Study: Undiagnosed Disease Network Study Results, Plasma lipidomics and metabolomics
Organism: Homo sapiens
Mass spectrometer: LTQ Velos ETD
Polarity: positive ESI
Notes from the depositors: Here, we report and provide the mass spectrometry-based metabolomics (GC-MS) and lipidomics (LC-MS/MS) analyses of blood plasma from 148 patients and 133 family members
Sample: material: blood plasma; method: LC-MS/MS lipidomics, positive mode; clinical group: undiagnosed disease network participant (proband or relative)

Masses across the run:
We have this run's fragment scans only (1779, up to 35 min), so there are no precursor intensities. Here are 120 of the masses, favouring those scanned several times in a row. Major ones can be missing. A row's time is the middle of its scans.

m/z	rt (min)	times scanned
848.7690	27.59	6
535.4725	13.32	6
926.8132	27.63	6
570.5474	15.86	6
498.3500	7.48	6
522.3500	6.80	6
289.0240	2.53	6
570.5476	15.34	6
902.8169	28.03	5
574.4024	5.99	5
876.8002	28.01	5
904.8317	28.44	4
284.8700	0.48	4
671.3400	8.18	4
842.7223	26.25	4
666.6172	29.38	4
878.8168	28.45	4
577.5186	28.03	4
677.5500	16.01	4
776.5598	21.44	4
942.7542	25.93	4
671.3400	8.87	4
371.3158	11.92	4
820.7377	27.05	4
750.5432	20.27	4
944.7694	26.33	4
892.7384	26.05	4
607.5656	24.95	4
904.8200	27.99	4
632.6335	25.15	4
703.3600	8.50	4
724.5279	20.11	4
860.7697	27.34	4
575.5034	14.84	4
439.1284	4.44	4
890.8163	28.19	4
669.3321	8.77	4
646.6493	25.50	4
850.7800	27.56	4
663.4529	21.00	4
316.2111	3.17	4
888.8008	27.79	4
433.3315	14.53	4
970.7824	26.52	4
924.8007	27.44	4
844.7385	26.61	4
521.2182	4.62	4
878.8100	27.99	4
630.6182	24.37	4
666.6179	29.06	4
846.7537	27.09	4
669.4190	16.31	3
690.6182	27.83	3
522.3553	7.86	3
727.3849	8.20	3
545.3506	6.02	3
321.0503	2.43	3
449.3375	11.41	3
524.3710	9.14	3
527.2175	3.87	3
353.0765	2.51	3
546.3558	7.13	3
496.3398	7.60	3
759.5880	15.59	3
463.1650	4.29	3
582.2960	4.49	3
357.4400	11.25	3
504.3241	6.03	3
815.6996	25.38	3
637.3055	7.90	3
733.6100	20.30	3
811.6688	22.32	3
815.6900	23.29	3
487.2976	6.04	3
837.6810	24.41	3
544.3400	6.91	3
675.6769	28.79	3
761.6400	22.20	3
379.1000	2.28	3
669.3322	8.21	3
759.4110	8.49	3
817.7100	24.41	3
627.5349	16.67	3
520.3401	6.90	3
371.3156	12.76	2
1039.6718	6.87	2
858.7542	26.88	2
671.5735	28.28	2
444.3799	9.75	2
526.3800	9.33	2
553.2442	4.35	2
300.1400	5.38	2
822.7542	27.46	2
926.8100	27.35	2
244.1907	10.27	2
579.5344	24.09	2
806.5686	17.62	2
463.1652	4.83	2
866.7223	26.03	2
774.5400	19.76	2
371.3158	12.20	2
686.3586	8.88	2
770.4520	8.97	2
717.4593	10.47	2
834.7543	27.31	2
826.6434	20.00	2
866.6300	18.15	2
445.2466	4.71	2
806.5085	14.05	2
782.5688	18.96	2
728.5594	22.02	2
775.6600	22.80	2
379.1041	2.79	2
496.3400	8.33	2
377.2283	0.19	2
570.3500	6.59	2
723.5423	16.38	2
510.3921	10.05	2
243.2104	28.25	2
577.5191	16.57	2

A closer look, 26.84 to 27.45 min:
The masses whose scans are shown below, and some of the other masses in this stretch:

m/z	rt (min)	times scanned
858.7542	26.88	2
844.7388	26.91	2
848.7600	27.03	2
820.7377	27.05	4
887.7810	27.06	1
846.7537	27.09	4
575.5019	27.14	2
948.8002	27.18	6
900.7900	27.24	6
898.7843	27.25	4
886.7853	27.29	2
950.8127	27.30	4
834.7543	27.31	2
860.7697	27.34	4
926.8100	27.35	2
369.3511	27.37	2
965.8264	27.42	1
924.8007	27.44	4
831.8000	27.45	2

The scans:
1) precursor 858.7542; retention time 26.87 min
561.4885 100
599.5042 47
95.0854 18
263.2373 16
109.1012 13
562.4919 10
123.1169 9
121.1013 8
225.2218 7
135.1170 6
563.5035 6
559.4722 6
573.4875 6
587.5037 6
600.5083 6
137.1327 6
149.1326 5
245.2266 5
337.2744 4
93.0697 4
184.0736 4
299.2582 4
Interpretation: Lipid: TG 51:4 (C54H96O6, [M+NH4]+). Only the total of carbons and double bonds is known.
Annotated peaks:
- 93.0697 C7H9+
- 95.0854 C7H11+
- 109.1012 C8H13+
- 121.1013 C9H13+
- 123.1169 C9H15+
- 135.1170 C10H15+
- 137.1327 C10H17+
- 149.1326 C11H17+
- 225.2218 C15H29O+
- 245.2266 C18H29+
- 263.2373 C18H31O+
- 299.2582 C18H35O3+
- 337.2744 C21H37O3+
- 559.4722 C36H63O4+
- 561.4885 C36H65O4+
- 563.5035 C36H67O4+
- 573.4875 C37H65O4+
- 587.5037 C38H67O4+
- 599.5042 C39H67O4+

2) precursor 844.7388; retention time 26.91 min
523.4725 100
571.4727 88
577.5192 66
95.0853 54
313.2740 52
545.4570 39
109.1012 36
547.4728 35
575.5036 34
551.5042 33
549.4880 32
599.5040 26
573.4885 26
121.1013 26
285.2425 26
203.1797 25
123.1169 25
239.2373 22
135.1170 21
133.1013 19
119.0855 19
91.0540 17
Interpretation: triacylglycerol; TG 50:4; C53H94O6; [M+NH4]+. Only the total of carbons and double bonds is known.
Annotated peaks:
- 91.0540 C7H7+
- 95.0853 C7H11+
- 109.1012 C8H13+
- 119.0855 C9H11+
- 121.1013 C9H13+
- 123.1169 C9H15+
- 133.1013 C10H13+
- 135.1170 C10H15+
- 203.1797 C15H23+
- 239.2373 C16H31O+
- 285.2425 C17H33O3+
- 313.2740 C19H37O3+
- 523.4725 C33H63O4+
- 545.4570 C35H61O4+
- 547.4728 C35H63O4+
- 549.4880 C35H65O4+
- 551.5042 C35H67O4+
- 571.4727 C37H63O4+
- 573.4885 C37H65O4+
- 575.5036 C37H67O4+
- 577.5192 C37H69O4+
- 599.5040 C39H67O4+

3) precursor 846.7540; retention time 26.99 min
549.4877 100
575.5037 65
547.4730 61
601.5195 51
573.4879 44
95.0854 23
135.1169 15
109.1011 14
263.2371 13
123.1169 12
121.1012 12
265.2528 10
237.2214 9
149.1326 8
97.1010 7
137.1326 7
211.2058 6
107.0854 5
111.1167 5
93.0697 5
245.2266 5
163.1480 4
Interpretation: triacylglycerol; TG 50:3; C53H96O6; [M+NH4]+.
Annotated peaks:
- 93.0697 C7H9+
- 95.0854 C7H11+
- 97.1010 C7H13+
- 107.0854 C8H11+
- 109.1011 C8H13+
- 111.1167 C8H15+
- 121.1012 C9H13+
- 123.1169 C9H15+
- 135.1169 C10H15+
- 137.1326 C10H17+
- 149.1326 C11H17+
- 163.1480 C12H19+
- 211.2058 C14H27O+
- 237.2214 C16H29O+
- 245.2266 C18H29+
- 263.2371 C18H31O+
- 265.2528 C18H33O+
- 547.4730 C35H63O4+
- 549.4877 C35H65O4+
- 573.4879 C37H65O4+
- 575.5037 C37H67O4+
- 601.5195 C39H69O4+

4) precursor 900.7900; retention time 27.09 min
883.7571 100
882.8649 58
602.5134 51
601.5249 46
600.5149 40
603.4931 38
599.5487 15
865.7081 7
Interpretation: The ion is C57H104NO6+. What was isolated is the M+2 isotope of that ion.

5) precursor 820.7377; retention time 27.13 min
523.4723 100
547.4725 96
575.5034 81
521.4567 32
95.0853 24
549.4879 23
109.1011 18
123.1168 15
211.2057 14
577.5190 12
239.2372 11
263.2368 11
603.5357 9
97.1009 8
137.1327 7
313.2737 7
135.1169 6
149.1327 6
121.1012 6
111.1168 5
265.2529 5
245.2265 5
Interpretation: [M+NH4]+ of TG 48:2, C51H94O6 (rule-based lipid annotation). Sum composition; the individual chains are not resolved.
Annotated peaks:
- 95.0853 C7H11+
- 97.1009 C7H13+
- 109.1011 C8H13+
- 111.1168 C8H15+
- 121.1012 C9H13+
- 123.1168 C9H15+
- 135.1169 C10H15+
- 137.1327 C10H17+
- 149.1327 C11H17+
- 211.2057 C14H27O+
- 239.2372 C16H31O+
- 245.2265 C18H29+
- 263.2368 C18H31O+
- 265.2529 C18H33O+
- 313.2737 C19H37O3+
- 521.4567 C33H61O4+
- 523.4723 C33H63O4+
- 547.4725 C35H63O4+
- 549.4879 C35H65O4+
- 575.5034 C37H67O4+
- 577.5190 C37H69O4+
- 603.5357 C39H71O4+

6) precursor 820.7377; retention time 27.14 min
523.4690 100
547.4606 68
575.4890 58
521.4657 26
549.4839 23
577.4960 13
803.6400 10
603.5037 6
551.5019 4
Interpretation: The ion is C51H98NO6+.

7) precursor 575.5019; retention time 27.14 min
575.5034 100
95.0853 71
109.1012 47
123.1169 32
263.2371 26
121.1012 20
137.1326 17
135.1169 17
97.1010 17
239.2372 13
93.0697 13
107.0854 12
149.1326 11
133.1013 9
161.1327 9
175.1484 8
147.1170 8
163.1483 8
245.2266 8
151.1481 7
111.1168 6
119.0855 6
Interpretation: Ion C37H67O4+, likely [M+H-H2O]+ of C37H68O5; structure open. Class: Glycerolipids.
Annotated peaks:
- 93.0697 C7H9+
- 95.0853 C7H11+
- 97.1010 C7H13+
- 107.0854 C8H11+
- 109.1012 C8H13+
- 111.1168 C8H15+
- 119.0855 C9H11+
- 121.1012 C9H13+
- 123.1169 C9H15+
- 133.1013 C10H13+
- 135.1169 C10H15+
- 137.1326 C10H17+
- 147.1170 C11H15+
- 149.1326 C11H17+
- 151.1481 C11H19+
- 161.1327 C12H17+
- 163.1483 C12H19+
- 175.1484 C13H19+
- 239.2372 C16H31O+
- 245.2266 C18H29+
- 263.2371 C18H31O+
- 575.5034 precursor

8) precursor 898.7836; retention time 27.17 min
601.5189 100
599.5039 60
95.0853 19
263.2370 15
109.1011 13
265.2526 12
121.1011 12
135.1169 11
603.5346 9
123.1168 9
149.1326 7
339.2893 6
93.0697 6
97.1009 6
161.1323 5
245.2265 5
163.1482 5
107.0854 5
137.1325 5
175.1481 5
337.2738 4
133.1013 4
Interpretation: Lipid: TG 54:5 (C57H100O6, [M+NH4]+).
Annotated peaks:
- 93.0697 C7H9+
- 95.0853 C7H11+
- 97.1009 C7H13+
- 107.0854 C8H11+
- 109.1011 C8H13+
- 121.1011 C9H13+
- 123.1168 C9H15+
- 133.1013 C10H13+
- 135.1169 C10H15+
- 137.1325 C10H17+
- 149.1326 C11H17+
- 161.1323 C12H17+
- 163.1482 C12H19+
- 175.1481 C13H19+
- 245.2265 C18H29+
- 263.2370 C18H31O+
- 265.2526 C18H33O+
- 337.2738 C21H37O3+
- 339.2893 C21H39O3+
- 599.5039 C39H67O4+
- 601.5189 C39H69O4+
- 603.5346 C39H71O4+

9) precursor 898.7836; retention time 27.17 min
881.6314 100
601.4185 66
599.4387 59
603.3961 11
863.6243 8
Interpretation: Ion formula probably C57H104NO6+. A better scan would help confirm this. Some main peaks are unassigned, so the spectrum may be mixed.

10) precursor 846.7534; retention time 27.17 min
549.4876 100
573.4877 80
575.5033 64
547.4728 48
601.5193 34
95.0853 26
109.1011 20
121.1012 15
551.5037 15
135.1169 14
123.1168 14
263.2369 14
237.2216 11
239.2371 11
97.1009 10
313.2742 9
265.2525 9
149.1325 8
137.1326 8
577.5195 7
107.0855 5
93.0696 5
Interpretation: Level 3: TG 50:3 | C53H96O6 | [M+NH4]+.
Annotated peaks:
- 93.0696 C7H9+
- 95.0853 C7H11+
- 97.1009 C7H13+
- 107.0855 C8H11+
- 109.1011 C8H13+
- 121.1012 C9H13+
- 123.1168 C9H15+
- 135.1169 C10H15+
- 137.1326 C10H17+
- 149.1325 C11H17+
- 237.2216 C16H29O+
- 239.2371 C16H31O+
- 263.2369 C18H31O+
- 265.2525 C18H33O+
- 313.2742 C19H37O3+
- 547.4728 C35H63O4+
- 549.4876 C35H65O4+
- 551.5037 C35H67O4+
- 573.4877 C37H65O4+
- 575.5033 C37H67O4+
- 577.5195 C37H69O4+
- 601.5193 C39H69O4+

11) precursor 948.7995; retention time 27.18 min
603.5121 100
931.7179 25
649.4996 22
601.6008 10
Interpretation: Ion formula probably C61H106NO6+.
Annotated peaks:
- 603.5121 C42H67O2+

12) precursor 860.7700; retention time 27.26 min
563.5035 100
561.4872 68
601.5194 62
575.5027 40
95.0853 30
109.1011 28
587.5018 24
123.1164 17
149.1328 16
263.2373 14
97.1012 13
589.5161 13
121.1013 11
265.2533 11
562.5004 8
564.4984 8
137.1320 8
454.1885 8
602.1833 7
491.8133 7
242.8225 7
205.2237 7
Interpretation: Level 3: TG 51:3 | C54H98O6 | [M+NH4]+. Sum composition; the individual chains are not resolved.
Annotated peaks:
- 95.0853 C7H11+
- 97.1012 C7H13+
- 109.1011 C8H13+
- 121.1013 C9H13+
- 123.1164 C9H15+
- 137.1320 C10H17+
- 149.1328 C11H17+
- 263.2373 C18H31O+
- 265.2533 C18H33O+
- 561.4872 C36H65O4+
- 563.5035 C36H67O4+
- 564.4984 C35H66NO4+
- 575.5027 C37H67O4+
- 587.5018 C38H67O4+
- 601.5194 C39H69O4+

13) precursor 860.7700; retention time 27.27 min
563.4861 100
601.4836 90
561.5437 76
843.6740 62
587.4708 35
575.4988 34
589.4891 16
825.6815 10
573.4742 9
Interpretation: The ion is C54H102NO6+. Some main peaks are unassigned, so the spectrum may be mixed.

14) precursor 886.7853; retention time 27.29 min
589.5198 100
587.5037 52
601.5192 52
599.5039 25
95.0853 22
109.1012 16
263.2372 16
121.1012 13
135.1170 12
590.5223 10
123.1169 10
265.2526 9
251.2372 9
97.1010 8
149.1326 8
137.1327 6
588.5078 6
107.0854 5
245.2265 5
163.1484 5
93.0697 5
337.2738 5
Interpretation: Lipid: TG 53:4 (C56H100O6, [M+NH4]+).
Annotated peaks:
- 93.0697 C7H9+
- 95.0853 C7H11+
- 97.1010 C7H13+
- 107.0854 C8H11+
- 109.1012 C8H13+
- 121.1012 C9H13+
- 123.1169 C9H15+
- 135.1170 C10H15+
- 137.1327 C10H17+
- 149.1326 C11H17+
- 163.1484 C12H19+
- 245.2265 C18H29+
- 251.2372 C17H31O+
- 263.2372 C18H31O+
- 265.2526 C18H33O+
- 337.2738 C21H37O3+
- 587.5037 C38H67O4+
- 589.5198 C38H69O4+
- 599.5039 C39H67O4+
- 601.5192 C39H69O4+

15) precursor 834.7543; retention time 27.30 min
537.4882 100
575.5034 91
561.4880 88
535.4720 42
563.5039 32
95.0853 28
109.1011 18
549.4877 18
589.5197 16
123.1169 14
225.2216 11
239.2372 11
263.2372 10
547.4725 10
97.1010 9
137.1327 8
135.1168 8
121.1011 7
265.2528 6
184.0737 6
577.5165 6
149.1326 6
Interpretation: Level 3: TG 49:2 | C52H96O6 | [M+NH4]+. Only the total of carbons and double bonds is known.
Annotated peaks:
- 95.0853 C7H11+
- 97.1010 C7H13+
- 109.1011 C8H13+
- 121.1011 C9H13+
- 123.1169 C9H15+
- 135.1168 C10H15+
- 137.1327 C10H17+
- 149.1326 C11H17+
- 225.2216 C15H29O+
- 239.2372 C16H31O+
- 263.2372 C18H31O+
- 265.2528 C18H33O+
- 535.4720 C34H63O4+
- 537.4882 C34H65O4+
- 547.4725 C35H63O4+
- 549.4877 C35H65O4+
- 561.4880 C36H65O4+
- 563.5039 C36H67O4+
- 575.5034 C37H67O4+
- 589.5197 C38H69O4+

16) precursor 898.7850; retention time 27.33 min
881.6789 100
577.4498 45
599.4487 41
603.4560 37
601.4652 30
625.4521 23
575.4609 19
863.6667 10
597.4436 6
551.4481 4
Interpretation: Ion formula probably C57H104NO6+.

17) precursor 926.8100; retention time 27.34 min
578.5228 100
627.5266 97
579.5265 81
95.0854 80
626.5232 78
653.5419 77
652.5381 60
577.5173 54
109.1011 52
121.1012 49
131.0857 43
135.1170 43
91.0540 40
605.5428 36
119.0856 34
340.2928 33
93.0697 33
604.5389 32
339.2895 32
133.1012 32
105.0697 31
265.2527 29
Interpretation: The ion is C59H106NO6+. Class: Glycerolipids. What was isolated is the M+2 isotope of that ion.

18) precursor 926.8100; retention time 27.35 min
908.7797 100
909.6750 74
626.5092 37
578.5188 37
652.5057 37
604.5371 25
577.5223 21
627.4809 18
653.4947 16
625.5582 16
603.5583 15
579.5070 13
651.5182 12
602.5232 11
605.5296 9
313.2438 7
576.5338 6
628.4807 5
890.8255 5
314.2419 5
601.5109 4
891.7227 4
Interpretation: Ion formula probably C59H106NO6+. What was isolated is the M+2 isotope of that ion.

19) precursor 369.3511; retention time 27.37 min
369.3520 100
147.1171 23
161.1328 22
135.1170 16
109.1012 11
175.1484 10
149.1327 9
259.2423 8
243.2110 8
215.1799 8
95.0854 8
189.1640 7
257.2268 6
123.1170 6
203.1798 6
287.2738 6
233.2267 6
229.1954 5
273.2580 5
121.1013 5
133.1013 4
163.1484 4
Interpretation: The ion is C27H45+. Class: Steroids and steroid derivatives.
Annotated peaks:
- 95.0854 C7H11+
- 109.1012 C8H13+
- 121.1013 C9H13+
- 123.1170 C9H15+
- 133.1013 C10H13+
- 135.1170 C10H15+
- 147.1171 C11H15+
- 149.1327 C11H17+
- 161.1328 C12H17+
- 163.1484 C12H19+
- 175.1484 C13H19+
- 189.1640 C14H21+
- 203.1798 C15H23+
- 215.1799 C16H23+
- 229.1954 C17H25+
- 233.2267 C17H29+
- 243.2110 C18H27+
- 257.2268 C19H29+
- 259.2423 C19H31+
- 273.2580 C20H33+ (C7H12 lost)
- 287.2738 C21H35+ (C6H10 lost)
- 369.3520 precursor

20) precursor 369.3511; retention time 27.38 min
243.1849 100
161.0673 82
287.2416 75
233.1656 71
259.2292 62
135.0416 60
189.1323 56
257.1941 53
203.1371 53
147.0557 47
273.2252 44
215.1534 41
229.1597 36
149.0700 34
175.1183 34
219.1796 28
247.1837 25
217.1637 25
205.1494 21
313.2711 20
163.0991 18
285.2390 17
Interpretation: The ion is C27H45+. A better scan would help confirm this. Some main peaks are unassigned, so the spectrum may be mixed.

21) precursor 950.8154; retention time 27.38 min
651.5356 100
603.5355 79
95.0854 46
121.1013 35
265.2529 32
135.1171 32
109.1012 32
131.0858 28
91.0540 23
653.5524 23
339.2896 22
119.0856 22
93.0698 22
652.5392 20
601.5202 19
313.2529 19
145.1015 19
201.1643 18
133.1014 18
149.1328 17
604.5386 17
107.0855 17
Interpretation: Lipid: TG 58:7 (C61H104O6, [M+NH4]+).
Annotated peaks:
- 91.0540 C7H7+
- 93.0698 C7H9+
- 95.0854 C7H11+
- 107.0855 C8H11+
- 109.1012 C8H13+
- 119.0856 C9H11+
- 121.1013 C9H13+
- 131.0858 C10H11+
- 133.1014 C10H13+
- 135.1171 C10H15+
- 145.1015 C11H13+
- 149.1328 C11H17+
- 201.1643 C15H21+
- 265.2529 C18H33O+
- 313.2529 C22H33O+
- 339.2896 C21H39O3+
- 601.5202 C39H69O4+
- 603.5355 C39H71O4+
- 651.5356 C43H71O4+
- 653.5524 C43H73O4+

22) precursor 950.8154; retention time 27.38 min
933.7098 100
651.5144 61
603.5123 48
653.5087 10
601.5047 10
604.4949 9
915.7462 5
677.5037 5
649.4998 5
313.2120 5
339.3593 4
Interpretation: The ion is C61H108NO6+. A better scan would help confirm this. Some main peaks are unassigned, so the spectrum may be mixed.

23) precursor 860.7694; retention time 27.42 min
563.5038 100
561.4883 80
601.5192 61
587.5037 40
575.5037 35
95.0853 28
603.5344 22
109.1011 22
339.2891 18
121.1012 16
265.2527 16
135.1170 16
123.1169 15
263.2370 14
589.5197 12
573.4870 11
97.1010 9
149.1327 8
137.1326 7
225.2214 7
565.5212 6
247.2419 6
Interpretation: Lipid: TG 51:3 (C54H98O6, [M+NH4]+).
Annotated peaks:
- 95.0853 C7H11+
- 97.1010 C7H13+
- 109.1011 C8H13+
- 121.1012 C9H13+
- 123.1169 C9H15+
- 135.1170 C10H15+
- 137.1326 C10H17+
- 149.1327 C11H17+
- 225.2214 C15H29O+
- 247.2419 C18H31+
- 263.2370 C18H31O+
- 265.2527 C18H33O+
- 339.2891 C21H39O3+
- 561.4883 C36H65O4+
- 563.5038 C36H67O4+
- 565.5212 C36H69O4+
- 573.4870 C37H65O4+
- 575.5037 C37H67O4+
- 587.5037 C38H67O4+
- 589.5197 C38H69O4+
- 601.5192 C39H69O4+
- 603.5344 C39H71O4+

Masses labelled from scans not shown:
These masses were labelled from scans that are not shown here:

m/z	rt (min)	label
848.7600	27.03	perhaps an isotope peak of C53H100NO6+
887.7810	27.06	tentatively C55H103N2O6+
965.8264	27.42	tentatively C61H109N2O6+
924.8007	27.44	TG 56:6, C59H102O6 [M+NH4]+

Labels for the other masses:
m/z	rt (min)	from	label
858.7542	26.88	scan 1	TG 51:4, C54H96O6 [M+NH4]+
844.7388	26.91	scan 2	TG 50:4, C53H94O6 [M+NH4]+
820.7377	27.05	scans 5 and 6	TG 48:2, C51H94O6 [M+NH4]+
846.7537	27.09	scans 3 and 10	TG 50:3, C53H96O6 [M+NH4]+
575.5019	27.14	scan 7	probably C37H68O5 [M+H-H2O]+
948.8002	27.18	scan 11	tentatively C61H106NO6+
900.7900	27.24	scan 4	perhaps an isotope peak of C57H104NO6+
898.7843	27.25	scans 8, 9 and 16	TG 54:5, C57H100O6 [M+NH4]+
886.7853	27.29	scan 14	TG 53:4, C56H100O6 [M+NH4]+
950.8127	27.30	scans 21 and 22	TG 58:7, C61H104O6 [M+NH4]+
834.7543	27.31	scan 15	TG 49:2, C52H96O6 [M+NH4]+
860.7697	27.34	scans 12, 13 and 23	TG 51:3, C54H98O6 [M+NH4]+
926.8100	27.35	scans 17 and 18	perhaps an isotope peak of C59H106NO6+
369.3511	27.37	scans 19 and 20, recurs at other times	C27H45+ (perhaps background, or a peak's tail)
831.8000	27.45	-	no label